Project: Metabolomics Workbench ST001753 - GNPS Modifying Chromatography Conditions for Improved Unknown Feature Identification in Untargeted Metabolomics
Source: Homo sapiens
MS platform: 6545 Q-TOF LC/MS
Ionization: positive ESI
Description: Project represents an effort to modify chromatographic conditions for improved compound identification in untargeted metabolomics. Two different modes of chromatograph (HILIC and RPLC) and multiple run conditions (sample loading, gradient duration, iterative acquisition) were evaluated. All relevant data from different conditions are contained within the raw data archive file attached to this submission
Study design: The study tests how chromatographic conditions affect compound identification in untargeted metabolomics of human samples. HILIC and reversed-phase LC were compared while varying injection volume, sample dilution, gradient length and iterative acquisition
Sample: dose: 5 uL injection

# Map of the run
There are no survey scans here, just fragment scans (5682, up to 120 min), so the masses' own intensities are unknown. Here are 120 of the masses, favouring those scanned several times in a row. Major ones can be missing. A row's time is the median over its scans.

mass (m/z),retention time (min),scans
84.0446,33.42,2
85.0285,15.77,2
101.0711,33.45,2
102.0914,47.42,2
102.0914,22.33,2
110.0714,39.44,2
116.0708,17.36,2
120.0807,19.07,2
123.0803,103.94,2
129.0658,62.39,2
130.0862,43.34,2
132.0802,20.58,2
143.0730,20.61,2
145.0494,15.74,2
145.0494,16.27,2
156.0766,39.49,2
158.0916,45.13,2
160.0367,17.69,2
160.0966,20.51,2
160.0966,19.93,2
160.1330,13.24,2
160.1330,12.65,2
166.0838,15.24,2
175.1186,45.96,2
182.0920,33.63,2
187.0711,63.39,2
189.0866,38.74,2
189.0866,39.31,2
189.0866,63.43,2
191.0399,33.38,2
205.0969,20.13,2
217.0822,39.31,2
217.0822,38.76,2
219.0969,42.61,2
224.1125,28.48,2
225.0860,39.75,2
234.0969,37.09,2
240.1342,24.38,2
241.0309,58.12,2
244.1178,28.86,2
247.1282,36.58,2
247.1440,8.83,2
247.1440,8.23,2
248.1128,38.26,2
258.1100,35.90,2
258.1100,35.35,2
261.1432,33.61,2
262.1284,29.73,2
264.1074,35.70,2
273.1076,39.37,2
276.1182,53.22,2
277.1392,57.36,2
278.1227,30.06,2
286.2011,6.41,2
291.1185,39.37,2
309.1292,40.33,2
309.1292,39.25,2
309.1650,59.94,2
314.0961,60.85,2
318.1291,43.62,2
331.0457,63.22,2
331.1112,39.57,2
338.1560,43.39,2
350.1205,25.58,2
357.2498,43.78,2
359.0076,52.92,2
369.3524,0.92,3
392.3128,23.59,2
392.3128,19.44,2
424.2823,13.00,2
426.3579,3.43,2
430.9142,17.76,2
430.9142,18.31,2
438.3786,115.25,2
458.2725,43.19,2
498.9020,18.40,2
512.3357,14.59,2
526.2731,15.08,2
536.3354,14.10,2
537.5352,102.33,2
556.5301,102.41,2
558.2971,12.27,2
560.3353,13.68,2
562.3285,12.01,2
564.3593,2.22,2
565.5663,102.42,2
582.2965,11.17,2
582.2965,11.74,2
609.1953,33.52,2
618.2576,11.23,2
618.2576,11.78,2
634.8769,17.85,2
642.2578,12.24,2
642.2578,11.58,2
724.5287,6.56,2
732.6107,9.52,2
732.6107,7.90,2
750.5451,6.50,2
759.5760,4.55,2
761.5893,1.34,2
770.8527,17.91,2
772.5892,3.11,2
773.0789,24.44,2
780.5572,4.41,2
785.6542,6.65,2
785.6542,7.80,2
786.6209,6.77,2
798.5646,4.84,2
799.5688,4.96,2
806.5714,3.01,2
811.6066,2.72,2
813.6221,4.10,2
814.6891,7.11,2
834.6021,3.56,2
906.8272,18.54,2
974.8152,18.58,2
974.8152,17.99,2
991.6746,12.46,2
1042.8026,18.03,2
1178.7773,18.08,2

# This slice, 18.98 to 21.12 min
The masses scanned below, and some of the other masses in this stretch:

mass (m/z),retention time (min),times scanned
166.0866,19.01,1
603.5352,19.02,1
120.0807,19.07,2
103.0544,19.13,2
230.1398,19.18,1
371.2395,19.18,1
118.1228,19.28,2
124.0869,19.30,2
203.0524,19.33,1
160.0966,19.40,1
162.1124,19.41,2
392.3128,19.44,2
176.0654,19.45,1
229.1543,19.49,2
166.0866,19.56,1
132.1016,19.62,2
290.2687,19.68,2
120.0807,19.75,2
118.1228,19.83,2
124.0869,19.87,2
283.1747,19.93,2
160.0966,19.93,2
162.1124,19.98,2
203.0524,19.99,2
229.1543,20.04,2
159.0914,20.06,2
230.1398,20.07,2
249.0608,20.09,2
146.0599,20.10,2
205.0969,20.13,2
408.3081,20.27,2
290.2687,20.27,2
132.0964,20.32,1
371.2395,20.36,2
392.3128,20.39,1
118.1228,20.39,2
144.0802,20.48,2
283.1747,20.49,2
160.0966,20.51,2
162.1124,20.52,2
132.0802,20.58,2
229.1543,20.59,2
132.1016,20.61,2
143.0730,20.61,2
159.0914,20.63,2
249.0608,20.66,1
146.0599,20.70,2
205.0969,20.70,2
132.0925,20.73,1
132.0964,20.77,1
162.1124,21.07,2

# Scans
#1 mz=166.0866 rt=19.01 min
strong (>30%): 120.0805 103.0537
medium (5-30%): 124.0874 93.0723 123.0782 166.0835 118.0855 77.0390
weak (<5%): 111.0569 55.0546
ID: Level 2: Phenylalanine | C9H11NO2 | [M+H]+ | NC(Cc1ccccc1)C(=O)O. Belongs to Organic acids and derivatives > Carboxylic acids and derivatives.
Peak assignments: 120.0805 C8H10N+ phenylalanine immonium; 103.0537 C8H7+; 77.0390 C6H5+ phenyl

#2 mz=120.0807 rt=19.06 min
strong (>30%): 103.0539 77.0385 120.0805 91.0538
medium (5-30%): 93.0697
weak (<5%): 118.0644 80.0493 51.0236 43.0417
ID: Ion formula C8H10N+; adduct and structure open. May be an in-source fragment.
Peak assignments: 120.0805 C8H10N+ precursor; 103.0539 C8H7+; 93.0697 C7H9+; 91.0538 C7H7+; 77.0385 C6H5+

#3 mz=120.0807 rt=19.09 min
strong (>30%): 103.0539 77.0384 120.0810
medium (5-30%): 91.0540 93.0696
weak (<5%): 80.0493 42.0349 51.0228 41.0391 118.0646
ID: Ion formula C8H10N+; adduct and structure open.
Peak assignments: 120.0810 C8H10N+ precursor; 103.0539 C8H7+; 93.0696 C7H9+; 91.0540 C7H7+; 80.0493 C5H6N+; 77.0384 C6H5+

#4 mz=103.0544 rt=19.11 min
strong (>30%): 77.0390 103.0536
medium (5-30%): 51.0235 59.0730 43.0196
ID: Ion formula C8H7+; adduct and structure open.
Peak assignments: 103.0536 C8H7+ precursor; 77.0390 C6H5+; 51.0235 C4H3+

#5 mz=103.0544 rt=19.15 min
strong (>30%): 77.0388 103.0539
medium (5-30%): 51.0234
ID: Ion formula C8H7+; adduct and structure open.
Peak assignments: 103.0539 C8H7+ precursor; 77.0388 C6H5+; 51.0234 C4H3+

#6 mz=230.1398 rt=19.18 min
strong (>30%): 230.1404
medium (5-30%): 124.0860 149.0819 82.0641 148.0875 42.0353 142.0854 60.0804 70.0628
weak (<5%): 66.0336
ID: Ion formula C12H16N5+; adduct and structure open. Class: Diazines.
Peak assignments: 230.1404 C12H16N5+ precursor; 149.0819 C7H9N4+; 148.0875 C8H10N3+; 124.0860 C6H10N3+; 82.0641 C5H8N+; 66.0336 C4H4N+; 60.0804 C3H10N+

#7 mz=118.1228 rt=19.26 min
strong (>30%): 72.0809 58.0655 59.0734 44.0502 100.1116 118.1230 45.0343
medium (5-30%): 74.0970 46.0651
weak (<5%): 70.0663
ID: Putatively N,N-Diethylethanolamine (C6H15NO, [M+H]+): C(C)N(CC)CCO. Class: Organic nitrogen compounds > Organonitrogen compounds.
Peak assignments: 118.1230 C6H16NO+ precursor; 100.1116 C6H14N+; 74.0970 C4H12N+; 72.0809 C4H10N+; 58.0655 C3H8N+; 46.0651 C2H8N+; 45.0343 C2H5O+; 44.0502 C2H6N+

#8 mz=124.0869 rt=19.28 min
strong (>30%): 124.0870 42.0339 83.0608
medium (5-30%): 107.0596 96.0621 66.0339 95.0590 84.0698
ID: Ion formula C6H10N3+; adduct and structure open.
Peak assignments: 124.0870 C6H10N3+ precursor; 107.0596 C6H7N2+; 83.0608 C4H7N2+; 66.0339 C4H4N+; 42.0339 C2H4N+

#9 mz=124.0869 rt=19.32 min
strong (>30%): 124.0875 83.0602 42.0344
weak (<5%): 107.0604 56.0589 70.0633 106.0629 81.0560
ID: Ion formula C6H10N3+; adduct and structure open.
Peak assignments: 124.0875 C6H10N3+ precursor; 107.0604 C6H7N2+; 83.0602 C4H7N2+; 42.0344 C2H4N+

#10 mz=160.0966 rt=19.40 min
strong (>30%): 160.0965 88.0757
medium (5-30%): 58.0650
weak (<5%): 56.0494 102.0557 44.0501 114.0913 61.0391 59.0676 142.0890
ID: Tentative: Betonicine (C7H13NO3, [M+H]+), C[N+]1(C)CC(O)CC1C(=O)[O-], or a close isomer. Compound class: Organic acids and derivatives > Carboxylic acids and derivatives.
Peak assignments: 160.0965 C7H14NO3+ precursor; 88.0757 C4H10NO+; 58.0650 C3H8N+; 56.0494 C3H6N+

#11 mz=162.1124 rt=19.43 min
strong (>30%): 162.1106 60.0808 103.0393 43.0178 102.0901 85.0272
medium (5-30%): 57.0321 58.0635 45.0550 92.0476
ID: C7H16NO3, seen as [M]+. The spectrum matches Carnitine, C[N+](C)(C)CC(O)CC(=O)O (MSI level 2). Regioisomers cannot be ruled out by MS2. (Organic nitrogen compounds > Organonitrogen compounds).
Peak assignments: 162.1106 C7H16NO3+ precursor; 103.0393 C4H7O3+ (*CC(O)CC(=O)O); 60.0808 C3H10N+ protonated trimethylamine; 43.0178 C2H3O+

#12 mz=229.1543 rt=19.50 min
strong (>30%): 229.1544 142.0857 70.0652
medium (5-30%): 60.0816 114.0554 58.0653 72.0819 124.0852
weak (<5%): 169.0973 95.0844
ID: [M]+ of C11H21N2O3; best candidate, uncertain: Tmap, CC(C(=O)N1CCCC1C(=O)[O-])[N+](C)(C)C. Class: Carboxylic acids and derivatives.
Peak assignments: 229.1544 C11H21N2O3+ precursor; 169.0973 C8H13N2O2+; 142.0857 C7H12NO2+; 114.0554 C5H8NO2+; 95.0844 C7H11+; 70.0652 C4H8N+; 60.0816 C3H10N+; 58.0653 C3H8N+
Candidates for C11H20N2O3 [M]+, with the chance of each: Tmap, CC(C(=O)N1CCCC1C(=O)[O-])[N+](C)(C)C (0.68); other (0.32)

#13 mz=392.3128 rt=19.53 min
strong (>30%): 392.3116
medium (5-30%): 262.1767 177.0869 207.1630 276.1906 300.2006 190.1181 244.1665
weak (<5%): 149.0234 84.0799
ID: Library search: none. Formula: undetermined. By mass alone: 84.0799 C5H10N+.

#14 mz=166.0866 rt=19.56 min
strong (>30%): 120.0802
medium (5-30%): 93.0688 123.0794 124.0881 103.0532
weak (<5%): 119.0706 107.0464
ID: Phenylalanine, NC(Cc1ccccc1)C(=O)O; C9H11NO2, [M+H]+. No standard was run. Class: Carboxylic acids and derivatives.
Peak assignments: 123.0794 C8H11O+; 120.0802 C8H10N+ phenylalanine immonium; 103.0532 C8H7+; 93.0688 C7H9+ (*Cc1ccccc1)
Candidates for C9H11NO2 [M+H]+, with the chance of each: Phenylalanine, NC(Cc1ccccc1)C(=O)O (0.93); other (0.07)

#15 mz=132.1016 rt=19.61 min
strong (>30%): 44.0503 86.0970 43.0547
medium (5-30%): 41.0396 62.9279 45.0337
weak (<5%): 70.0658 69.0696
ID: C6H13NO2, [M+H]+: Leucine or an isomer (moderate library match). C(N)(CC(C)C)C(=O)O. Belongs to Carboxylic acids and derivatives.
Peak assignments: 86.0970 C5H12N+; 69.0696 C5H9+; 44.0503 C2H6N+; 43.0547 C3H7+; 41.0396 C3H5+

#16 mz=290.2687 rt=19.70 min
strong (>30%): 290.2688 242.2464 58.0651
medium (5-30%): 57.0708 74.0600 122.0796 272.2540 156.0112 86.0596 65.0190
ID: [M+H]+ of C16H35NO3; a weak lead is N,N-bis(2-hydroxyethyl)dodecan-1-amine oxide, CCCCCCCCCCCC[N+]([O-])(CCO)CCO or something close to it. Class: Organonitrogen compounds.
Peak assignments: 290.2688 C16H36NO3+ precursor; 242.2464 C15H32NO+; 86.0596 C4H8NO+; 74.0600 C3H8NO+; 58.0651 C3H8N+; 57.0708 C4H9+
Candidates for C16H35NO3 [M+H]+, with the chance of each: N,N-bis(2-hydroxyethyl)dodecan-1-amine oxide, CCCCCCCCCCCC[N+]([O-])(CCO)CCO (0.29); other (0.71)

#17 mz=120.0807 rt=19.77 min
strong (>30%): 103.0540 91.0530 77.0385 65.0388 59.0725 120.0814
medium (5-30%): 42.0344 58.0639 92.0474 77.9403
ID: Ion formula C8H10N+; adduct and structure open.
Peak assignments: 120.0814 C8H10N+ precursor; 103.0540 C8H7+; 91.0530 C7H7+; 77.0385 C6H5+; 65.0388 C5H5+; 42.0344 C2H4N+

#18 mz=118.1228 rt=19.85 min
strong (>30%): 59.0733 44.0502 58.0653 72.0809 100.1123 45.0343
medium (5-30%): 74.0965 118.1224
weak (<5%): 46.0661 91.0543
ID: Likely N,N-Diethylethanolamine, CCN(CC)CCO (C6H15NO, [M+H]+). Class: Organonitrogen compounds.
Peak assignments: 118.1224 C6H16NO+ precursor; 100.1123 C6H14N+; 74.0965 C4H12N+; 72.0809 C4H10N+; 58.0653 C3H8N+; 46.0661 C2H8N+; 45.0343 C2H5O+; 44.0502 C2H6N+
Candidates for C6H15NO [M+H]+, with the chance of each: N,N-Diethylethanolamine, CCN(CC)CCO (0.80); other (0.20)

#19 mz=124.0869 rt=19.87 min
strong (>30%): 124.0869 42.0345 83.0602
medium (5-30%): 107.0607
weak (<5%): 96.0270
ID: Ion formula C6H10N3+; adduct and structure open.
Peak assignments: 124.0869 C6H10N3+ precursor; 107.0607 C6H7N2+; 83.0602 C4H7N2+; 42.0345 C2H4N+

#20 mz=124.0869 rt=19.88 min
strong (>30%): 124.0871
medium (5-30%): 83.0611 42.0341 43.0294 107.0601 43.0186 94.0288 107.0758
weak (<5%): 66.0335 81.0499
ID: Ion formula C6H10N3+; adduct and structure open.
Peak assignments: 124.0871 C6H10N3+ precursor; 107.0601 C6H7N2+; 83.0611 C4H7N2+; 66.0335 C4H4N+; 42.0341 C2H4N+

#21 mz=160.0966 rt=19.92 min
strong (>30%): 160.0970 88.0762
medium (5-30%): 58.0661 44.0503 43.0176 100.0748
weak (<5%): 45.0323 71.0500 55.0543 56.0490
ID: Formula C7H13NO3, ion [M+H]+. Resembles Betonicine (C[N+]1(C)CC(O)CC1C(=O)[O-]) but not peak for peak; possibly an isomer. Belongs to Organic acids and derivatives / Carboxylic acids and derivatives.
Peak assignments: 160.0970 C7H14NO3+ precursor; 100.0748 C5H10NO+; 88.0762 C4H10NO+; 58.0661 C3H8N+; 56.0490 C3H6N+; 55.0543 C4H7+; 44.0503 C2H6N+; 43.0176 C2H3O+

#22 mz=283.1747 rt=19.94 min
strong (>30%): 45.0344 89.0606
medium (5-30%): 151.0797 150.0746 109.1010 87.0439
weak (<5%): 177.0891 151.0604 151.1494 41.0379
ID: [M+H]+ of C12H26O7; best candidate, uncertain: Hexaethylene glycol, OCCOCCOCCOCCOCCOCCO. Class: Organooxygen compounds.
Peak assignments: 151.0604 C5H11O5+; 109.1010 C8H13+; 89.0606 C4H9O2+; 87.0439 C4H7O2+; 45.0344 C2H5O+
Candidates for C12H26O7 [M+H]+, with the chance of each: Hexaethylene glycol, OCCOCCOCCOCCOCCOCCO (0.66); other (0.34)

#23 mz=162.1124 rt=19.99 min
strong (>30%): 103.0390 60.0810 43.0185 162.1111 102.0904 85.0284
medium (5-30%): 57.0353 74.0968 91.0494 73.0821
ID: Ion formula C7H16NO3+; adduct and structure open. Class: Organonitrogen compounds.
Peak assignments: 162.1111 C7H16NO3+ precursor; 103.0390 C4H7O3+; 102.0904 C5H12NO+; 85.0284 C4H5O2+; 74.0968 C4H12N+; 60.0810 C3H10N+; 43.0185 C2H3O+

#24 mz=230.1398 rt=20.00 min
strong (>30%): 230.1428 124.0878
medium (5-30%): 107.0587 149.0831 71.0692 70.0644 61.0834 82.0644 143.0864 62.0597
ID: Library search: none. Formula: undetermined. By mass alone: 82.0644 C5H8N+, 70.0644 C4H8N+, 62.0597 C2H8NO+.

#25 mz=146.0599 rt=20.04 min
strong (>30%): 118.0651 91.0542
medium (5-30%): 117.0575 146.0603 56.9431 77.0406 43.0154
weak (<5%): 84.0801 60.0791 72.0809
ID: Ion formula C9H8NO+; adduct and structure open.
Peak assignments: 146.0603 C9H8NO+ precursor; 118.0651 C8H8N+; 117.0575 C8H7N+•; 91.0542 C7H7+

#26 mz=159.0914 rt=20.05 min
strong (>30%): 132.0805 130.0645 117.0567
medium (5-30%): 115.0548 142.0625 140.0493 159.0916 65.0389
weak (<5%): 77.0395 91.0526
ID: C10H11N2+; most likely C10H10N2 as [M+H]+. No structure assigned.
Peak assignments: 159.0916 C10H11N2+ precursor; 132.0805 C9H10N+; 130.0645 C9H8N+; 117.0567 C8H7N+•; 115.0548 C9H7+; 77.0395 C6H5+; 65.0389 C5H5+
Candidates for C10H10N2 [M+H]+, with the chance of each: 1,2,3,4-tetrahydropyrrolo[2,3-b]indole, c1ccc2c3c([nH]c2c1)NCC3 (0.15); other (0.85)

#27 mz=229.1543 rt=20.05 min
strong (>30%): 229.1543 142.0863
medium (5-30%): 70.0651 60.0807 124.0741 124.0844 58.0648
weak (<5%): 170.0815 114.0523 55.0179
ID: [M]+ of C11H21N2O3; best candidate, uncertain: Tmap, CC(C(=O)N1CCCC1C(=O)[O-])[N+](C)(C)C. Class: Carboxylic acids and derivatives.
Peak assignments: 229.1543 C11H21N2O3+ precursor; 170.0815 C8H12NO3+; 142.0863 C7H12NO2+; 70.0651 C4H8N+; 60.0807 C3H10N+; 58.0648 C3H8N+; 55.0179 C3H3O+
Candidates for C11H20N2O3 [M]+, with the chance of each: Tmap, CC(C(=O)N1CCCC1C(=O)[O-])[N+](C)(C)C (0.70); other (0.30)

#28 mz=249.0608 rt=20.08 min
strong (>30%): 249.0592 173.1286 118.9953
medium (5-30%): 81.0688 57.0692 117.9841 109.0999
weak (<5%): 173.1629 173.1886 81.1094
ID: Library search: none. Formula: undetermined. By mass alone: 57.0692 C4H9+.

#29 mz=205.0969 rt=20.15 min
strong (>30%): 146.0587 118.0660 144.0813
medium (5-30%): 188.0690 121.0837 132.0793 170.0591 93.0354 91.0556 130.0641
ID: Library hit: Tryptophan; C11H12N2O2; [M+H]+; NC(Cc1c[nH]c2ccccc12)C(=O)O. Belongs to Organoheterocyclic compounds / Indoles and derivatives.
Peak assignments: 170.0591 C11H8NO+; 144.0813 C10H10N+; 130.0641 C9H8N+ indolylmethyl (quinolinium); 118.0660 C8H8N+ (*c1c[nH]c2ccccc12)

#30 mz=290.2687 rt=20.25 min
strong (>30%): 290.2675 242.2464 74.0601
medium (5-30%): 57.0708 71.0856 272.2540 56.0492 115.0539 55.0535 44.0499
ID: C16H36NO3+; most likely C16H35NO3 as [M+H]+. No structure assigned. Class: Organonitrogen compounds.
Peak assignments: 290.2675 C16H36NO3+ precursor; 242.2464 C15H32NO+; 74.0601 C3H8NO+; 71.0856 C5H11+; 57.0708 C4H9+; 56.0492 C3H6N+; 55.0535 C4H7+; 44.0499 C2H6N+
Candidates for C16H35NO3 [M+H]+, with the chance of each: N,N-bis(2-hydroxyethyl)dodecan-1-amine oxide, CCCCCCCCCCCC[N+]([O-])(CCO)CCO (0.37); other (0.63)

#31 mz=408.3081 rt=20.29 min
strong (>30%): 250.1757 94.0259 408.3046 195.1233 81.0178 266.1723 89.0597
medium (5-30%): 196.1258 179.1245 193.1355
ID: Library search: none. Formula: undetermined. By mass alone: 89.0597 C4H9O2+.

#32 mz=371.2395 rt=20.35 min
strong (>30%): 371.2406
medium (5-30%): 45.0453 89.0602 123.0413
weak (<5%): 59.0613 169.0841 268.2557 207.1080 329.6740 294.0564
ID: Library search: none. Formula: undetermined. By mass alone: 89.0602 C4H9O2+, 59.0613 C2H7N2+.

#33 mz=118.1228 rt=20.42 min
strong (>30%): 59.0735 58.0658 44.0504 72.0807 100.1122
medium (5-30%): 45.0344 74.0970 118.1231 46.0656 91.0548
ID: Likely N,N-Diethylethanolamine, CCN(CC)CCO (C6H15NO, [M+H]+). Class: Organonitrogen compounds.
Peak assignments: 118.1231 C6H16NO+ precursor; 100.1122 C6H14N+; 74.0970 C4H12N+; 72.0807 C4H10N+; 58.0658 C3H8N+; 46.0656 C2H8N+; 45.0344 C2H5O+; 44.0504 C2H6N+
Candidates for C6H15NO [M+H]+, with the chance of each: N,N-Diethylethanolamine, CCN(CC)CCO (0.80); other (0.20)

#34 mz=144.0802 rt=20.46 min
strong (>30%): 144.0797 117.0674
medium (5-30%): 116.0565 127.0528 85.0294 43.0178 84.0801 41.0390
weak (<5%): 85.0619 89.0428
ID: Ion formula C10H10N+; adduct and structure open. This scan alone may not settle the call.

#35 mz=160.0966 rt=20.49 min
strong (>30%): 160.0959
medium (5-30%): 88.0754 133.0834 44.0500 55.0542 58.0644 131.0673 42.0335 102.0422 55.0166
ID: [M+H]+ of C7H13NO3; a weak lead is Betonicine, C[N+]1(C)CC(O)CC1C(=O)[O-] or something close to it.
Peak assignments: 160.0959 C7H14NO3+ precursor; 88.0754 C4H10NO+; 58.0644 C3H8N+; 55.0542 C4H7+; 44.0500 C2H6N+; 42.0335 C2H4N+
Candidates, with the chance of each: Betonicine, C[N+]1(C)CC(O)CC1C(=O)[O-] as [M+H]+ (0.42); 4-hydroxy-1,1-dimethyl-3-pyrrolidin-1-iumcarboxylic acid, C[N+]1(C)CC(O)C(C(=O)O)C1 as [M]+ (0.03); other (0.55)

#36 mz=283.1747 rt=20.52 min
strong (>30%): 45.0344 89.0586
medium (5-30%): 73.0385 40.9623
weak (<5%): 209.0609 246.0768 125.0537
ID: [M+H]+ of C12H26O7; best candidate, uncertain: Hexaethylene glycol, OCCOCCOCCOCCOCCOCCO. Class: Organooxygen compounds.
Peak assignments: 89.0586 C4H9O2+; 45.0344 C2H5O+
Candidates for C12H26O7 [M+H]+, with the chance of each: Hexaethylene glycol, OCCOCCOCCOCCOCCOCCO (0.67); other (0.33)

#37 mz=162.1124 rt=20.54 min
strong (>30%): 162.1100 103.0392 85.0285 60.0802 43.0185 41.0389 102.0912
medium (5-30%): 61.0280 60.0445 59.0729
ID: Carnitine, C7H16NO3, [M]+, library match (level 2). SMILES C(O)(CC(=O)O)C[N+](C)(C)C. Belongs to Organonitrogen compounds.
Peak assignments: 103.0392 C4H7O3+ (*CC(O)CC(=O)O); 102.0912 C5H12NO+; 85.0285 C4H5O2+ acylcarnitine marker; 61.0280 C2H5O2+; 60.0802 C3H10N+ protonated trimethylamine; 43.0185 C2H3O+; 41.0389 C3H5+

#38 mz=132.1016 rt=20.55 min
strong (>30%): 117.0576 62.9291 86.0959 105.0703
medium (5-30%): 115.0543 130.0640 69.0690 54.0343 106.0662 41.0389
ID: [M+H]+ of C6H13NO2; probably Leucine, CC(C)CC(N)C(=O)O or a near isomer. Much of the strong signal is not assigned to this ion.

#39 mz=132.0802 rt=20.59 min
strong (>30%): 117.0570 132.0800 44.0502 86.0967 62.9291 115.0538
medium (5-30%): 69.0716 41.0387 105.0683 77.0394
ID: Best ion formula, uncertain: C9H10N+. This scan alone may not settle the call.
Peak assignments: 132.0800 C9H10N+ precursor; 117.0570 C8H7N+•; 115.0538 C9H7+; 77.0394 C6H5+; 44.0502 C2H6N+; 41.0387 C3H5+

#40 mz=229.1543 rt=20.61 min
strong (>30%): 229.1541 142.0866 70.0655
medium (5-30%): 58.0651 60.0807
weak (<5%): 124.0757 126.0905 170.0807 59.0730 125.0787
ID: [M]+ of C11H21N2O3; best candidate, uncertain: Tmap, CC(C(=O)N1CCCC1C(=O)[O-])[N+](C)(C)C. Class: Carboxylic acids and derivatives.
Peak assignments: 229.1541 C11H21N2O3+ precursor; 170.0807 C8H12NO3+; 142.0866 C7H12NO2+; 126.0905 C7H12NO+; 124.0757 C7H10NO+; 70.0655 C4H8N+; 60.0807 C3H10N+; 58.0651 C3H8N+
Candidates for C11H20N2O3 [M]+, with the chance of each: Tmap, CC(C(=O)N1CCCC1C(=O)[O-])[N+](C)(C)C (0.70); other (0.30)

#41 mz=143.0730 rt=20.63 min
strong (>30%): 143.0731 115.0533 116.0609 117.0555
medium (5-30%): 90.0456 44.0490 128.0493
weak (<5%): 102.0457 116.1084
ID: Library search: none. Formula: undetermined. Losses from the precursor: HCN to 116.0609. By mass alone: 128.0493 C9H6N+.

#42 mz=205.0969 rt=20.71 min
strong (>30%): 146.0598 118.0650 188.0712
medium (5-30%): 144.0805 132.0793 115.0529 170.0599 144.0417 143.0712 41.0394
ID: Neutral formula C11H12N2O2 ([M+H]+); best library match Tryptophan, SMILES C(=O)(O)C(N)Cc1c[nH]c2ccccc12. Belongs to Indoles and derivatives.
Peak assignments: 188.0712 C11H10NO2+; 170.0599 C11H8NO+; 146.0598 C9H8NO+; 144.0805 C10H10N+; 118.0650 C8H8N+ (*c1c[nH]c2ccccc12)

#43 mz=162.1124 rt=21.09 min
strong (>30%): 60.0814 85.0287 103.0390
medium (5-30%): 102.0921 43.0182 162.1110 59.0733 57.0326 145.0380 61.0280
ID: Ion formula C7H16NO3+; adduct and structure open. Class: Organonitrogen compounds.
Peak assignments: 162.1110 C7H16NO3+ precursor; 103.0390 C4H7O3+; 102.0921 C5H12NO+; 85.0287 C4H5O2+; 61.0280 C2H5O2+; 60.0814 C3H10N+; 57.0326 C3H5O+; 43.0182 C2H3O+

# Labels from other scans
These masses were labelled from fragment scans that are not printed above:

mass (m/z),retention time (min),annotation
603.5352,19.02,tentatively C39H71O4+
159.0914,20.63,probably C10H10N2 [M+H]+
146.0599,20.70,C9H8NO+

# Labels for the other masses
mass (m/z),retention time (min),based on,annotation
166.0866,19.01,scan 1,"putatively Phenylalanine, C9H11NO2 [M+H]+"
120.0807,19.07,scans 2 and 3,C8H10N+
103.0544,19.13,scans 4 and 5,C8H7+
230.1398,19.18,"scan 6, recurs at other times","C12H16N5+ (perhaps background, or a peak's tail)"
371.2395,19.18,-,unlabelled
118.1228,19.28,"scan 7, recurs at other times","putatively N,N-Diethylethanolamine, C6H15NO [M+H]+, usually a lab contaminant (perhaps background, or a peak's tail)"
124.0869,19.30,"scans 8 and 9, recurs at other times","C6H10N3+ (perhaps background, or a peak's tail)"
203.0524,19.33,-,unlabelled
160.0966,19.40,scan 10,"tentatively Betonicine or an isomer, C7H13NO3 [M+H]+"
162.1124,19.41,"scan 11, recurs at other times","putatively Carnitine, C7H16NO3 [M]+ (perhaps background, or a peak's tail)"
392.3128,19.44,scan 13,unlabelled
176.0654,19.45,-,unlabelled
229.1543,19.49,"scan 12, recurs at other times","tentatively Tmap, C11H21N2O3 [M]+ (perhaps background, or a peak's tail)"
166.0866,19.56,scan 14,"Phenylalanine, C9H11NO2 [M+H]+"
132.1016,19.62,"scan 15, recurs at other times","tentatively Leucine or an isomer, C6H13NO2 [M+H]+ (perhaps background, or a peak's tail)"
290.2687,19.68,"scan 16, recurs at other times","tentatively N,N-bis(2-hydroxyethyl)dodecan-1-amine oxide or an isomer, C16H35NO3 [M+H]+, usually a lab contaminant (perhaps background, or a peak's tail)"
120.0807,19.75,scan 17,C8H10N+
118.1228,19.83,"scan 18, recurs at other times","likely N,N-Diethylethanolamine, C6H15NO [M+H]+, usually a lab contaminant (perhaps background, or a peak's tail)"
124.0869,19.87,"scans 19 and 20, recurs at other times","C6H10N3+ (perhaps background, or a peak's tail)"
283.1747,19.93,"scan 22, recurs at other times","tentatively Hexaethylene glycol, C12H26O7 [M+H]+, usually a lab contaminant (perhaps background, or a peak's tail)"
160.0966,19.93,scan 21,"tentatively Betonicine or an isomer, C7H13NO3 [M+H]+"
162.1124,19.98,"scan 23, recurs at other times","C7H16NO3+ (perhaps background, or a peak's tail)"
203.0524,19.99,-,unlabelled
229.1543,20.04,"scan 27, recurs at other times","tentatively Tmap, C11H21N2O3 [M]+ (perhaps background, or a peak's tail)"
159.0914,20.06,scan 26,probably C10H10N2 [M+H]+
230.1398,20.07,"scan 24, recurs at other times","unlabelled (perhaps background, or a peak's tail)"
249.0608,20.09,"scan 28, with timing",probably [M+2Na-H]+ of the molecule that gives 205.0969 (putatively Tryptophan)
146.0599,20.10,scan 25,C9H8NO+
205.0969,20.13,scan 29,"putatively Tryptophan, C11H12N2O2 [M+H]+"
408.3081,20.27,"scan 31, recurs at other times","unlabelled (perhaps background, or a peak's tail)"
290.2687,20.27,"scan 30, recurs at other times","probably C16H35NO3 [M+H]+ (perhaps background, or a peak's tail)"
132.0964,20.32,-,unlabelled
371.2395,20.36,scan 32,unlabelled
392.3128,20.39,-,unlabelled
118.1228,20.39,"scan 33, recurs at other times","likely N,N-Diethylethanolamine, C6H15NO [M+H]+, usually a lab contaminant (perhaps background, or a peak's tail)"
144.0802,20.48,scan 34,probably C10H10N+
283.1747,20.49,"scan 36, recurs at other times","tentatively Hexaethylene glycol, C12H26O7 [M+H]+, usually a lab contaminant (perhaps background, or a peak's tail)"
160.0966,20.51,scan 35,"tentatively Betonicine or an isomer, C7H13NO3 [M+H]+"
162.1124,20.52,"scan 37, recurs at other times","putatively Carnitine, C7H16NO3 [M]+ (perhaps background, or a peak's tail)"
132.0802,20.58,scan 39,tentatively C9H10N+
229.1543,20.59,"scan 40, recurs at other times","tentatively Tmap, C11H21N2O3 [M]+ (perhaps background, or a peak's tail)"
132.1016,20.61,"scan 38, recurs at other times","likely Leucine or an isomer, C6H13NO2 [M+H]+ (the spectrum may be mixed) (perhaps background, or a peak's tail)"
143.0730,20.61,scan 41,unlabelled
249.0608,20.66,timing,probably [M+2Na-H]+ of the molecule that gives 205.0969 (putatively Tryptophan)
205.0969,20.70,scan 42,"putatively Tryptophan, C11H12N2O2 [M+H]+"
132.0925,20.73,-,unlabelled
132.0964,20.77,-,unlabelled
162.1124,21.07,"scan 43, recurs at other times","C7H16NO3+ (perhaps background, or a peak's tail)"

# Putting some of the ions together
- At 20.13 min, 2 masses probably come from one molecule, putatively Tryptophan (C11H12N2O2): 205.0969 [M+H]+ and 249.0608 [M+2Na-H]+.
- At 20.70 min, 2 masses probably come from one molecule, putatively Tryptophan (C11H12N2O2): 205.0969 [M+H]+ and 249.0608 [M+2Na-H]+.